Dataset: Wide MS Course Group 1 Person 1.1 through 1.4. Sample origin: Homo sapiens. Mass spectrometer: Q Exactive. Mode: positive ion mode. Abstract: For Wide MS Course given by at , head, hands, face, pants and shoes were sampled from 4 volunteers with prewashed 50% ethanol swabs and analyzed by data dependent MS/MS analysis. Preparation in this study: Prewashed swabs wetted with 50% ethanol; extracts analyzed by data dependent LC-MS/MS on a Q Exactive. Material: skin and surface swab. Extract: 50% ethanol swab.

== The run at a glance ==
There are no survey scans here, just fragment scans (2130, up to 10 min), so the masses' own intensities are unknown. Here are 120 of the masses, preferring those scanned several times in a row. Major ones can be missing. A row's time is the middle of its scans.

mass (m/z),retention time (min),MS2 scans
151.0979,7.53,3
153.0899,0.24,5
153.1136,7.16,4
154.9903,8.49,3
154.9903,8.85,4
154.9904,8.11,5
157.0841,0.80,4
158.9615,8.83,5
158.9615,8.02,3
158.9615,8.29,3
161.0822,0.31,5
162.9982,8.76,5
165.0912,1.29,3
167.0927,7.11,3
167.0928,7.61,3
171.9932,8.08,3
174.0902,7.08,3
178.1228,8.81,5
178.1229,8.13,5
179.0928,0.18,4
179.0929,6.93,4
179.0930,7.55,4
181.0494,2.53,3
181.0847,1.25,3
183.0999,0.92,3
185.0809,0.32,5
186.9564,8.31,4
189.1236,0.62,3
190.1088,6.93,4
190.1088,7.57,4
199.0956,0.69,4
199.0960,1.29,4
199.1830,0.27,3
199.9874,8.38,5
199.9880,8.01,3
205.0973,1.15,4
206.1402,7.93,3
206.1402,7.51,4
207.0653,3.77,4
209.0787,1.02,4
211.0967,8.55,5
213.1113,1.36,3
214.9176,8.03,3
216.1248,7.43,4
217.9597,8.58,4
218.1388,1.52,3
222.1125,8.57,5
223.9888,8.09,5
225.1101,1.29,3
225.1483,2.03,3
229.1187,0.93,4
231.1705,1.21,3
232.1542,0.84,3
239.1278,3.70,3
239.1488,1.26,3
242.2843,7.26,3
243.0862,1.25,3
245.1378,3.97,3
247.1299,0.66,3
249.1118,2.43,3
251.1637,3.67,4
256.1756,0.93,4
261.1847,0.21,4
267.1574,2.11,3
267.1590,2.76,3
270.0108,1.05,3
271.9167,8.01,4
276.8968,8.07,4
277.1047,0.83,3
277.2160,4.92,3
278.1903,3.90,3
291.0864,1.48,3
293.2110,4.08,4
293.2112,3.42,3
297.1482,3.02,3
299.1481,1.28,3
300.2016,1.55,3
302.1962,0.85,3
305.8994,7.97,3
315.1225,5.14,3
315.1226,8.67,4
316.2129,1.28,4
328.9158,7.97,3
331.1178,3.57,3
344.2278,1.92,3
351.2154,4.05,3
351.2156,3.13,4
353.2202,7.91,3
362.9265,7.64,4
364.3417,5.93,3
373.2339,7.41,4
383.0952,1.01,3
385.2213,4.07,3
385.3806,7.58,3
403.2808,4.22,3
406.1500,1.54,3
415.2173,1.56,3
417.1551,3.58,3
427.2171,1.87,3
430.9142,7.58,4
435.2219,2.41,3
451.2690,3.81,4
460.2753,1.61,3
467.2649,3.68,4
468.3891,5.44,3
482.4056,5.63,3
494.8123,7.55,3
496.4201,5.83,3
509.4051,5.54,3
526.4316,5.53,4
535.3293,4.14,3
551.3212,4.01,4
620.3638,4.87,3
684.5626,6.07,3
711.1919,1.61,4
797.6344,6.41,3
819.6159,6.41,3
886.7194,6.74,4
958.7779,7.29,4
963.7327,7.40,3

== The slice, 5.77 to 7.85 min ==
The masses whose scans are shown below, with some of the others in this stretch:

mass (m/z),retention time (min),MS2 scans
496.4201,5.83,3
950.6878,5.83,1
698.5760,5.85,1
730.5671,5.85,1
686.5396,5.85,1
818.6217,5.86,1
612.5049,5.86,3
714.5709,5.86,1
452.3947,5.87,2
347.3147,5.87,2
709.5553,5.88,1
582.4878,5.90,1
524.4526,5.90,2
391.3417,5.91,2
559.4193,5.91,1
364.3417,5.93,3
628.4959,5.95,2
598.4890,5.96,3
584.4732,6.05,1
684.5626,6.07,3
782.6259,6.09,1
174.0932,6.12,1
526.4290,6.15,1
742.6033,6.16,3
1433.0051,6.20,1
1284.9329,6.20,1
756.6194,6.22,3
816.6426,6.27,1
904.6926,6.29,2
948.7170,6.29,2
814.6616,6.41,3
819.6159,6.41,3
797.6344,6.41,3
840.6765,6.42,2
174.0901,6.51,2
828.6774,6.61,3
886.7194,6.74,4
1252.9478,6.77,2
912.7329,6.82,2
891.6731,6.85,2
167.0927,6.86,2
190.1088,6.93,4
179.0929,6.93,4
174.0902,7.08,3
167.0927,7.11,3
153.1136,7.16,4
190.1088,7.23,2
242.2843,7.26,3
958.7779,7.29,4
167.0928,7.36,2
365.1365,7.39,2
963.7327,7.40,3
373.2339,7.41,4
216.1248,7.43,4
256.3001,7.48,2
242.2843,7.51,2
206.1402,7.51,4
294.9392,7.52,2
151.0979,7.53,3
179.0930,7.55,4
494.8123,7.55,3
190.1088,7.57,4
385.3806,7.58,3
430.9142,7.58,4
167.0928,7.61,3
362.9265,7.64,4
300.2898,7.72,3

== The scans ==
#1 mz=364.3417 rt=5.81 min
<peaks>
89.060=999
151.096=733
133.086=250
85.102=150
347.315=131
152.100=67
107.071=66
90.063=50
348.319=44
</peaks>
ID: Tentatively 2-[2-(2-tetradecoxyethoxy)ethoxy]ethanol, CCCCCCCCCCCCCCOCCOCCOCCO or a related isomer (C20H42O4, [M+NH4]+). Confidence 0.61.
Annotated peaks:
- 85.102 C6H13+
- 107.071 C4H11O3+
- 151.096 C6H15O4+
- 347.315 C20H43O4+ (loss of NH3)

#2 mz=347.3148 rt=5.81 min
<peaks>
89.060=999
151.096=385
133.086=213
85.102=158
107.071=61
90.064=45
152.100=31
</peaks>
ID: Comes out with scan 1, and the two masses fit one molecule, C20H42O4, as [M+NH4]+ there and [M+H]+ here. Likely 2-[2-(2-tetradecoxyethoxy)ethoxy]ethanol, CCCCCCCCCCCCCCOCCOCCOCCO or a close isomer (C20H42O4, [M+H]+). Confidence 0.72.
Annotated peaks:
- 85.102 C6H13+
- 107.071 C4H11O3+
- 151.096 C6H15O4+

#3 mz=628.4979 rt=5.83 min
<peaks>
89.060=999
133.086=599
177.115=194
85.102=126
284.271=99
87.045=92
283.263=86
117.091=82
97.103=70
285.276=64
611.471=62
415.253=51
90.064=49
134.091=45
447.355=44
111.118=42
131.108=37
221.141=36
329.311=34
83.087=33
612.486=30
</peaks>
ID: Tentatively CCCCCCCCCCCCCCOCCOCCOCCOCCOCCOCCOCCOCCOCCO or a related isomer (C32H66O10, [M+NH4]+). Confidence 0.68. Likely class: Organooxygen compounds.
Annotated peaks:
- 85.102 C6H13+
- 87.045 C4H7O2+
- 89.060 C4H9O2+
- 117.091 C6H13O2+
- 133.086 C6H13O3+
- 177.115 C11H15NO+•
- 283.263 C18H35O2+
- 415.253 C18H39O10+

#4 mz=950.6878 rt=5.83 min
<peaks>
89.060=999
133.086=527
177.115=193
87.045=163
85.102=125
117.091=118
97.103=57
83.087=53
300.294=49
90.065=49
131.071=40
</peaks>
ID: Fragments with one fitting formula: 133.086 C6H13O3+, 117.091 C6H13O2+, 89.060 C4H9O2+, 87.045 C4H7O2+, 85.102 C6H13+. Often a marker: 133.086 (polyethylene glycol unit), 89.060 (polyethylene glycol unit); isomers are possible.

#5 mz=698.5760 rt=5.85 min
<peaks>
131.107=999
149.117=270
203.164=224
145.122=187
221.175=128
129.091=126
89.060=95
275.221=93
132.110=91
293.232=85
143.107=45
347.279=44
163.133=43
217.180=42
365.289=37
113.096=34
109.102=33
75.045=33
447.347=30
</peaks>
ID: Tentative formulas, best first: C41H80NO5S+, score 0.09. Fragments with one fitting formula: 149.117 C7H17O3+, 145.122 C8H17O2+, 131.107 C7H15O2+, 129.091 C7H13O2+, 89.060 C4H9O2+.

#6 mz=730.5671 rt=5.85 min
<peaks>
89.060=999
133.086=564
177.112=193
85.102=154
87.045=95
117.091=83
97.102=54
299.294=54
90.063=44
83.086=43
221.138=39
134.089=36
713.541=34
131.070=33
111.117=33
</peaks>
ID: Tentatively CCCCCCCCCCCCCCCOCCOCCOCCOCCOCCOCCOCCOCCOCCOCCOCCO or a related isomer (C37H76O12, [M+NH4]+). Confidence 0.52.
Annotated peaks:
- 83.086 C6H11+
- 85.102 C6H13+
- 87.045 C4H7O2+
- 89.060 C4H9O2+
- 97.102 C7H13+
- 117.091 C6H13O2+
- 133.086 C6H13O3+
- 177.112 C8H17O4+
- 299.294 C19H39O2+
Candidates for C37H76O12 [M+NH4]+, with the chance of each:
- 41% CCCCCCCCCCCCCCCOCCOCCOCCOCCOCCOCCOCCOCCOCCOCCOCCO
- 59% other

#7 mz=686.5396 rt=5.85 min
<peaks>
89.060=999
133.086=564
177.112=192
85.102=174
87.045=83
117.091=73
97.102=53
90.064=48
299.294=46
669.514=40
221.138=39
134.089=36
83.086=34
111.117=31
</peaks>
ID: Tentatively CCCCCCCCCCCCCCCOCCOCCOCCOCCOCCOCCOCCOCCOCCOCCO or a related isomer (C35H72O11, [M+NH4]+). Confidence 0.52.
Annotated peaks:
- 85.102 C6H13+
- 87.045 C4H7O2+
- 89.060 C4H9O2+
- 97.102 C7H13+
- 117.091 C6H13O2+
- 133.086 C6H13O3+
- 177.112 C8H17O4+
- 299.294 C19H39O2+
- 669.514 C35H73O11+ (loss of NH3)
Candidates for C35H72O11 [M+NH4]+, with the chance of each:
- 40% CCCCCCCCCCCCCCCOCCOCCOCCOCCOCCOCCOCCOCCOCCOCCO
- 60% other

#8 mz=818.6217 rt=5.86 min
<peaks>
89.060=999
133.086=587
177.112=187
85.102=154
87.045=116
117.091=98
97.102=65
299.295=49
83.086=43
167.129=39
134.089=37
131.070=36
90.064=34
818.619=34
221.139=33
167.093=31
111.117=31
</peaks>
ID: Likely formula C41H84O14 ([M+NH4]+, ion C41H88NO14+). Confidence 0.83.
Annotated peaks:
- 83.086 C6H11+
- 85.102 C6H13+
- 87.045 C4H7O2+
- 89.060 C4H9O2+
- 97.102 C7H13+
- 117.091 C6H13O2+
- 133.086 C6H13O3+
- 177.112 C8H17O4+
- 299.295 C19H39O2+
- 818.619 C41H88NO14+ (precursor)
Candidates for C41H84O14 [M+NH4]+, with the chance of each:
- 50% CCCCCCCCCCCCCCCOCCOCCOCCOCCOCCOCCOCCOCCOCCOCCOCCOCCOCCO
- 50% other

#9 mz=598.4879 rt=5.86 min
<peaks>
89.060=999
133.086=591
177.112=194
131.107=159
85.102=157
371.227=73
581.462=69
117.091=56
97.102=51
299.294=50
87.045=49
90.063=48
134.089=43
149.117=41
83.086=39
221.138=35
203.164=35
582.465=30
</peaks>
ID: Tentatively CCCCCCCCCCCCCCCOCCOCCOCCOCCOCCOCCOCCOCCO or a related isomer (C31H64O9, [M+NH4]+). Confidence 0.67.
Annotated peaks:
- 85.102 C6H13+
- 87.045 C4H7O2+
- 97.102 C7H13+
- 117.091 C6H13O2+
- 131.107 C7H15O2+
- 149.117 C7H17O3+
- 299.294 C19H39O2+
- 371.227 C16H35O9+
- 581.462 C31H65O9+ (loss of NH3)

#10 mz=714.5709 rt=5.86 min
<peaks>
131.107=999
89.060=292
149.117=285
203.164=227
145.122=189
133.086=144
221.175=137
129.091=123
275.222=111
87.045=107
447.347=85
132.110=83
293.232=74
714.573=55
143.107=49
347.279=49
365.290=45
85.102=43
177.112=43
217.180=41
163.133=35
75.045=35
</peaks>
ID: Likely formula C37H76O11 ([M+NH4]+, ion C37H80NO11+). This scan alone may not settle the call. Confidence 0.84.
Annotated peaks:
- 85.102 C6H13+
- 87.045 C4H7O2+
- 129.091 C7H13O2+
- 131.107 C7H15O2+
- 143.107 C8H15O2+
- 145.122 C8H17O2+
- 149.117 C7H17O3+
- 203.164 C11H23O3+
- 217.180 C12H25O3+
- 221.175 C11H25O4+
- 275.222 C15H31O4+
- 293.232 C15H33O5+
- 347.279 C19H39O5+
- 365.290 C19H41O6+
- 714.573 C37H80NO11+ (precursor)
Candidates for C37H76O11 [M+NH4]+, with the chance of each:
- 31% CCCCCCCCCCCCCCCCCOCCOCCOCCOCCOCCOCCOCCOCCOCCOCCO
- 6% CCCCCCCCCCCCCCCOCCOCCOCCOCCOCCOCCOCCOCCOCCOCCOCC
- 63% other

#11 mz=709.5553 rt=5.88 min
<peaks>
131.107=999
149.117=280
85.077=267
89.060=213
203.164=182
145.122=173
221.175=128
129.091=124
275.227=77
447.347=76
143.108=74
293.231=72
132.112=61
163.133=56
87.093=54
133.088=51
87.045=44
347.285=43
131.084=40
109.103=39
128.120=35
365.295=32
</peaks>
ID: Fragments with one fitting formula: 163.133 C8H19O3+, 149.117 C7H17O3+, 131.107 C7H15O2+, 129.091 C7H13O2+, 89.060 C4H9O2+, 85.077 C4H9N2+. Often a marker: 89.060 (polyethylene glycol unit); isomers are possible.

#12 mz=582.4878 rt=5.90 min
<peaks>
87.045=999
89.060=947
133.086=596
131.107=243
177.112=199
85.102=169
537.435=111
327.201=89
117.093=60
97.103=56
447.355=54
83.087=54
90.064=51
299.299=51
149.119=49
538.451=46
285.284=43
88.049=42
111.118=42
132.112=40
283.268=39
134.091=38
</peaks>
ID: Fragments with one fitting formula: 133.086 C6H13O3+, 131.107 C7H15O2+, 89.060 C4H9O2+, 87.045 C4H7O2+, 85.102 C6H13+. Often a marker: 133.086 (polyethylene glycol unit), 89.060 (polyethylene glycol unit); isomers are possible.

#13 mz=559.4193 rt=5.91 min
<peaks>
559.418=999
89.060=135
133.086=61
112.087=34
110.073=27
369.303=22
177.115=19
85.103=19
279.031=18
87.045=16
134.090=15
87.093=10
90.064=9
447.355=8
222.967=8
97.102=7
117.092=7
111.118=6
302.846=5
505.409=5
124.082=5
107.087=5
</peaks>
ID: Best ion formula, uncertain: C29H60NaO8+. This ion alone may not settle the call. Confidence 0.68.
Annotated peaks:
- 87.045 C4H7O2+
- 559.418 C29H60NaO8+ (precursor)

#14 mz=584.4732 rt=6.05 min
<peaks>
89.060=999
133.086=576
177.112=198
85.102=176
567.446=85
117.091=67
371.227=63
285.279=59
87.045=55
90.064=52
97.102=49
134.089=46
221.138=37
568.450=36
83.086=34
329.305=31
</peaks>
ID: Ion formula C30H66NO9+; adduct and structure open. Confidence 1.00. Likely class: Organooxygen compounds.
Annotated peaks:
- 85.102 C6H13+
- 87.045 C4H7O2+
- 89.060 C4H9O2+
- 97.102 C7H13+
- 117.091 C6H13O2+
- 133.086 C6H13O3+
- 177.112 C8H17O4+
- 285.279 C18H37O2+
- 371.227 C16H35O9+
- 567.446 C30H63O9+ (loss of NH3)

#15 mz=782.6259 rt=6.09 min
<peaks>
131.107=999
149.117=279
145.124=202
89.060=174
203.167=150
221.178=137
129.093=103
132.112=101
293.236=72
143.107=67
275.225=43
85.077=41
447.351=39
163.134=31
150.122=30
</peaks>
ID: Fragments with one fitting formula: 149.117 C7H17O3+, 143.107 C8H15O2+, 131.107 C7H15O2+, 89.060 C4H9O2+. Often a marker: 89.060 (polyethylene glycol unit); isomers are possible.

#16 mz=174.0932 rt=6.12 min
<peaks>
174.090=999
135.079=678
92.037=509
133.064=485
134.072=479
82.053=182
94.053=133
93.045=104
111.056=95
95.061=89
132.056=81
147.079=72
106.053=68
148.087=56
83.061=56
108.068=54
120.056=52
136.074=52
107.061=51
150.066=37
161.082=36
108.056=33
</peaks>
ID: Not annotated.

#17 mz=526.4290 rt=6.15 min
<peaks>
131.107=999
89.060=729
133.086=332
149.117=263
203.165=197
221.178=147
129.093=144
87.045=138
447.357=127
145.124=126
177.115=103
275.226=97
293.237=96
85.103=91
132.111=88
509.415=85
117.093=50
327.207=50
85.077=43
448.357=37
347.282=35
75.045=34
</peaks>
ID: Likely formula C27H56O8 ([M+NH4]+, ion C27H60NO8+). This scan alone may not settle the call. Confidence 0.72.
Annotated peaks:
- 131.107 C7H15O2+
- 149.117 C7H17O3+
- 203.165 C11H23O3+
- 221.178 C14H23NO+•
Candidates for C27H56O8 [M+NH4]+, with the chance of each:
- 14% CCCCCCCCCCCCCOCCOCCOCCOCCOCCOCCOCCO
- 7% CCCCCCCCCCCC(C)OCCOCCOCCOCCOCCOCCOCCO (in silico)
- 79% other

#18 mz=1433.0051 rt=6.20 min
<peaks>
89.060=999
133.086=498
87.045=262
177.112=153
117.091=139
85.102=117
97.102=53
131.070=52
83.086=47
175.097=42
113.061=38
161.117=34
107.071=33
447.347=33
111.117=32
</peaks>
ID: Fragments with one fitting formula: 133.086 C6H13O3+, 131.070 C6H11O3+, 117.091 C6H13O2+, 97.102 C7H13+, 89.060 C4H9O2+, 87.045 C4H7O2+, 85.102 C6H13+. Often a marker: 133.086 (polyethylene glycol unit), 89.060 (polyethylene glycol unit); isomers are possible.

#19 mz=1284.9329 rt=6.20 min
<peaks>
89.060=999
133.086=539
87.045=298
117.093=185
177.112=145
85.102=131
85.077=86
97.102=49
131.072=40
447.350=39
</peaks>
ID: Fragments with one fitting formula: 133.086 C6H13O3+, 89.060 C4H9O2+, 87.045 C4H7O2+, 85.102 C6H13+. Often a marker: 133.086 (polyethylene glycol unit), 89.060 (polyethylene glycol unit); isomers are possible.

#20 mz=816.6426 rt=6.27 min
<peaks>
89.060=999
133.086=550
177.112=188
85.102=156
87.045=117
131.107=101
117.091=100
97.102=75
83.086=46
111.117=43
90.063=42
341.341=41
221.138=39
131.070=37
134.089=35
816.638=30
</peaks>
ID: Likely formula C42H86O13 ([M+NH4]+, ion C42H90NO13+). Confidence 0.97.
Annotated peaks:
- 83.086 C6H11+
- 85.102 C6H13+
- 87.045 C4H7O2+
- 89.060 C4H9O2+
- 97.102 C7H13+
- 111.117 C8H15+
- 117.091 C6H13O2+
- 131.107 C7H15O2+
- 133.086 C6H13O3+
- 177.112 C8H17O4+
- 341.341 C22H45O2+
- 816.638 C42H90NO13+ (precursor)

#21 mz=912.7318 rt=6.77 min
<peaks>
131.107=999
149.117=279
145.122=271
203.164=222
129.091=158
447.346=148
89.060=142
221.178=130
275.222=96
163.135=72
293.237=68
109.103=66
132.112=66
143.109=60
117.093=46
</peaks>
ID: Fragments with one fitting formula: 149.117 C7H17O3+, 131.107 C7H15O2+, 129.091 C7H13O2+, 89.060 C4H9O2+.

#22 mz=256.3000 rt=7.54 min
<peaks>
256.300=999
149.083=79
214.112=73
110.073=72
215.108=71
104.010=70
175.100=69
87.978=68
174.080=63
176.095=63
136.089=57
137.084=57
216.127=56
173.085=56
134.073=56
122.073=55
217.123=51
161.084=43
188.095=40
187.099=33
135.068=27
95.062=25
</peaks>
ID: Not annotated.

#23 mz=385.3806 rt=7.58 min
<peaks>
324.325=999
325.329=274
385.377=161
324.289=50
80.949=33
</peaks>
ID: Likely formula C23H48N2O2 ([M+H]+, ion C23H49N2O2+). Confidence 0.72.
Annotated peaks:
- 324.325 C21H42NO+ (loss of C2H7NO)
- 385.377 C23H49N2O2+ (precursor)
Candidates for C23H48N2O2 [M+H]+, with the chance of each:
- 49% N,N-dimethyl-3-(octadecanoylamino)propan-1-amine oxide, CCCCCCCCCCCCCCCCCC(=O)NCCC[N+](C)(C)[O-]
- 51% other

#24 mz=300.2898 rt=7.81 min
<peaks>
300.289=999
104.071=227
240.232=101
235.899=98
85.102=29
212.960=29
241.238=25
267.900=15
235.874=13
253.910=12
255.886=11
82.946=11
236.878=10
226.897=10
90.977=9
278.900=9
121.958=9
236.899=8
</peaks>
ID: Ion formula C18H38NO2+; adduct and structure open. Confidence 0.94.
Annotated peaks:
- 85.102 C6H13+
- 104.071 C4H10NO2+
- 240.232 C15H30NO+ (loss of C3H8O)
- 300.289 C18H38NO2+ (precursor)

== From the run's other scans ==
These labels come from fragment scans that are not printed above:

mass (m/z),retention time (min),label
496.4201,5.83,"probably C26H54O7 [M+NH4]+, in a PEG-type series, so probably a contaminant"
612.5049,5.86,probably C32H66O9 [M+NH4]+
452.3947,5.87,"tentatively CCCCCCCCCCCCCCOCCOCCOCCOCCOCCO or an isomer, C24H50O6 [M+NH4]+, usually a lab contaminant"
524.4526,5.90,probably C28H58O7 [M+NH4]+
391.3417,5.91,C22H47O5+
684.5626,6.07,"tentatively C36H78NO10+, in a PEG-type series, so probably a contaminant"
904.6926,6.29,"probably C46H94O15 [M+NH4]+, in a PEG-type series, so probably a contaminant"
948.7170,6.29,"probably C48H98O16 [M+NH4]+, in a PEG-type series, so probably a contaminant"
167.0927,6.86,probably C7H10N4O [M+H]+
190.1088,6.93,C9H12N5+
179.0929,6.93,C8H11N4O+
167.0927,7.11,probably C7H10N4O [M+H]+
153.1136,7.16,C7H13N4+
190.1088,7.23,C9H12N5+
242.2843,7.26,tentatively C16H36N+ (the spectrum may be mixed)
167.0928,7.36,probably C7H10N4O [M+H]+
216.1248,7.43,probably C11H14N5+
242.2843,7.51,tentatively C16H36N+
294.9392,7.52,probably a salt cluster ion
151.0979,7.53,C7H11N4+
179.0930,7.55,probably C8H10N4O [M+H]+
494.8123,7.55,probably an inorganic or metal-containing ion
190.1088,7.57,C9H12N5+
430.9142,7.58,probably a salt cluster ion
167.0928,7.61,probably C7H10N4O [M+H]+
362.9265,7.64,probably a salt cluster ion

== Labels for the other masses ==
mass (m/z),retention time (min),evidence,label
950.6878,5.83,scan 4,unlabelled
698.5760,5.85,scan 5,unlabelled
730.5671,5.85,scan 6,"tentatively CCCCCCCCCCCCCCCOCCOCCOCCOCCOCCOCCOCCOCCOCCOCCOCCO or an isomer, C37H76O12 [M+NH4]+, usually a lab contaminant"
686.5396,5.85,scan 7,"tentatively CCCCCCCCCCCCCCCOCCOCCOCCOCCOCCOCCOCCOCCOCCOCCO or an isomer, C35H72O11 [M+NH4]+, usually a lab contaminant"
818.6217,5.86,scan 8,probably C41H84O14 [M+NH4]+
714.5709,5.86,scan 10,probably C37H76O11 [M+NH4]+
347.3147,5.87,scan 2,"likely 2-[2-(2-tetradecoxyethoxy)ethoxy]ethanol or an isomer, C20H42O4 [M+H]+, usually a lab contaminant"
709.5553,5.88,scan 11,unlabelled
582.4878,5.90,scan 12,unlabelled
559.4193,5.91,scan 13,tentatively C29H60NaO8+
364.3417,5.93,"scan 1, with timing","probably [M+NH4]+ of the molecule that gives 347.3147 (likely 2-[2-(2-tetradecoxyethoxy)ethoxy]ethanol or an isomer), usually a lab contaminant"
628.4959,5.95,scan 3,"tentatively CCCCCCCCCCCCCCOCCOCCOCCOCCOCCOCCOCCOCCOCCO or an isomer, C32H66O10 [M+NH4]+, usually a lab contaminant"
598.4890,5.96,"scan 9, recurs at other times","tentatively CCCCCCCCCCCCCCCOCCOCCOCCOCCOCCOCCOCCOCCO or an isomer, C31H64O9 [M+NH4]+, usually a lab contaminant (perhaps background, or a peak's tail)"
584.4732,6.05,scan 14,"C30H66NO9+, in a PEG-type series, so probably a contaminant"
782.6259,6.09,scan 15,unlabelled
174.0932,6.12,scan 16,unlabelled
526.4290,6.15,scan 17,probably C27H56O8 [M+NH4]+
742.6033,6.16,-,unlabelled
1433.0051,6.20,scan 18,unlabelled
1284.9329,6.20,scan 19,unlabelled
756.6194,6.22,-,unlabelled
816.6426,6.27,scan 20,"probably C42H86O13 [M+NH4]+, in a PEG-type series, so probably a contaminant"
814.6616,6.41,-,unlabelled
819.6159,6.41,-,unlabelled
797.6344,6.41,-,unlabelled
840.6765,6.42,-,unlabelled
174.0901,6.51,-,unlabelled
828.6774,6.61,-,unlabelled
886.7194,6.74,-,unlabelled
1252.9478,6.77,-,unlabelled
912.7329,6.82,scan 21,unlabelled
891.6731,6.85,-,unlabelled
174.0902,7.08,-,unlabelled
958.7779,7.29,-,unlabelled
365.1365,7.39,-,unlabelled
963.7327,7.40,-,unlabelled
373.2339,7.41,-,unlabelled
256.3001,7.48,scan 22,unlabelled
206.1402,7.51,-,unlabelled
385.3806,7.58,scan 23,probably C23H48N2O2 [M+H]+
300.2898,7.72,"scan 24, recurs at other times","C18H38NO2+ (perhaps background, or a peak's tail)"

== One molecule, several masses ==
- At 5.87 min, 2 masses probably come from one molecule, likely 2-[2-(2-tetradecoxyethoxy)ethoxy]ethanol or an isomer (C20H42O4), usually a lab contaminant: 347.3147 [M+H]+ and 364.3417 [M+NH4]+.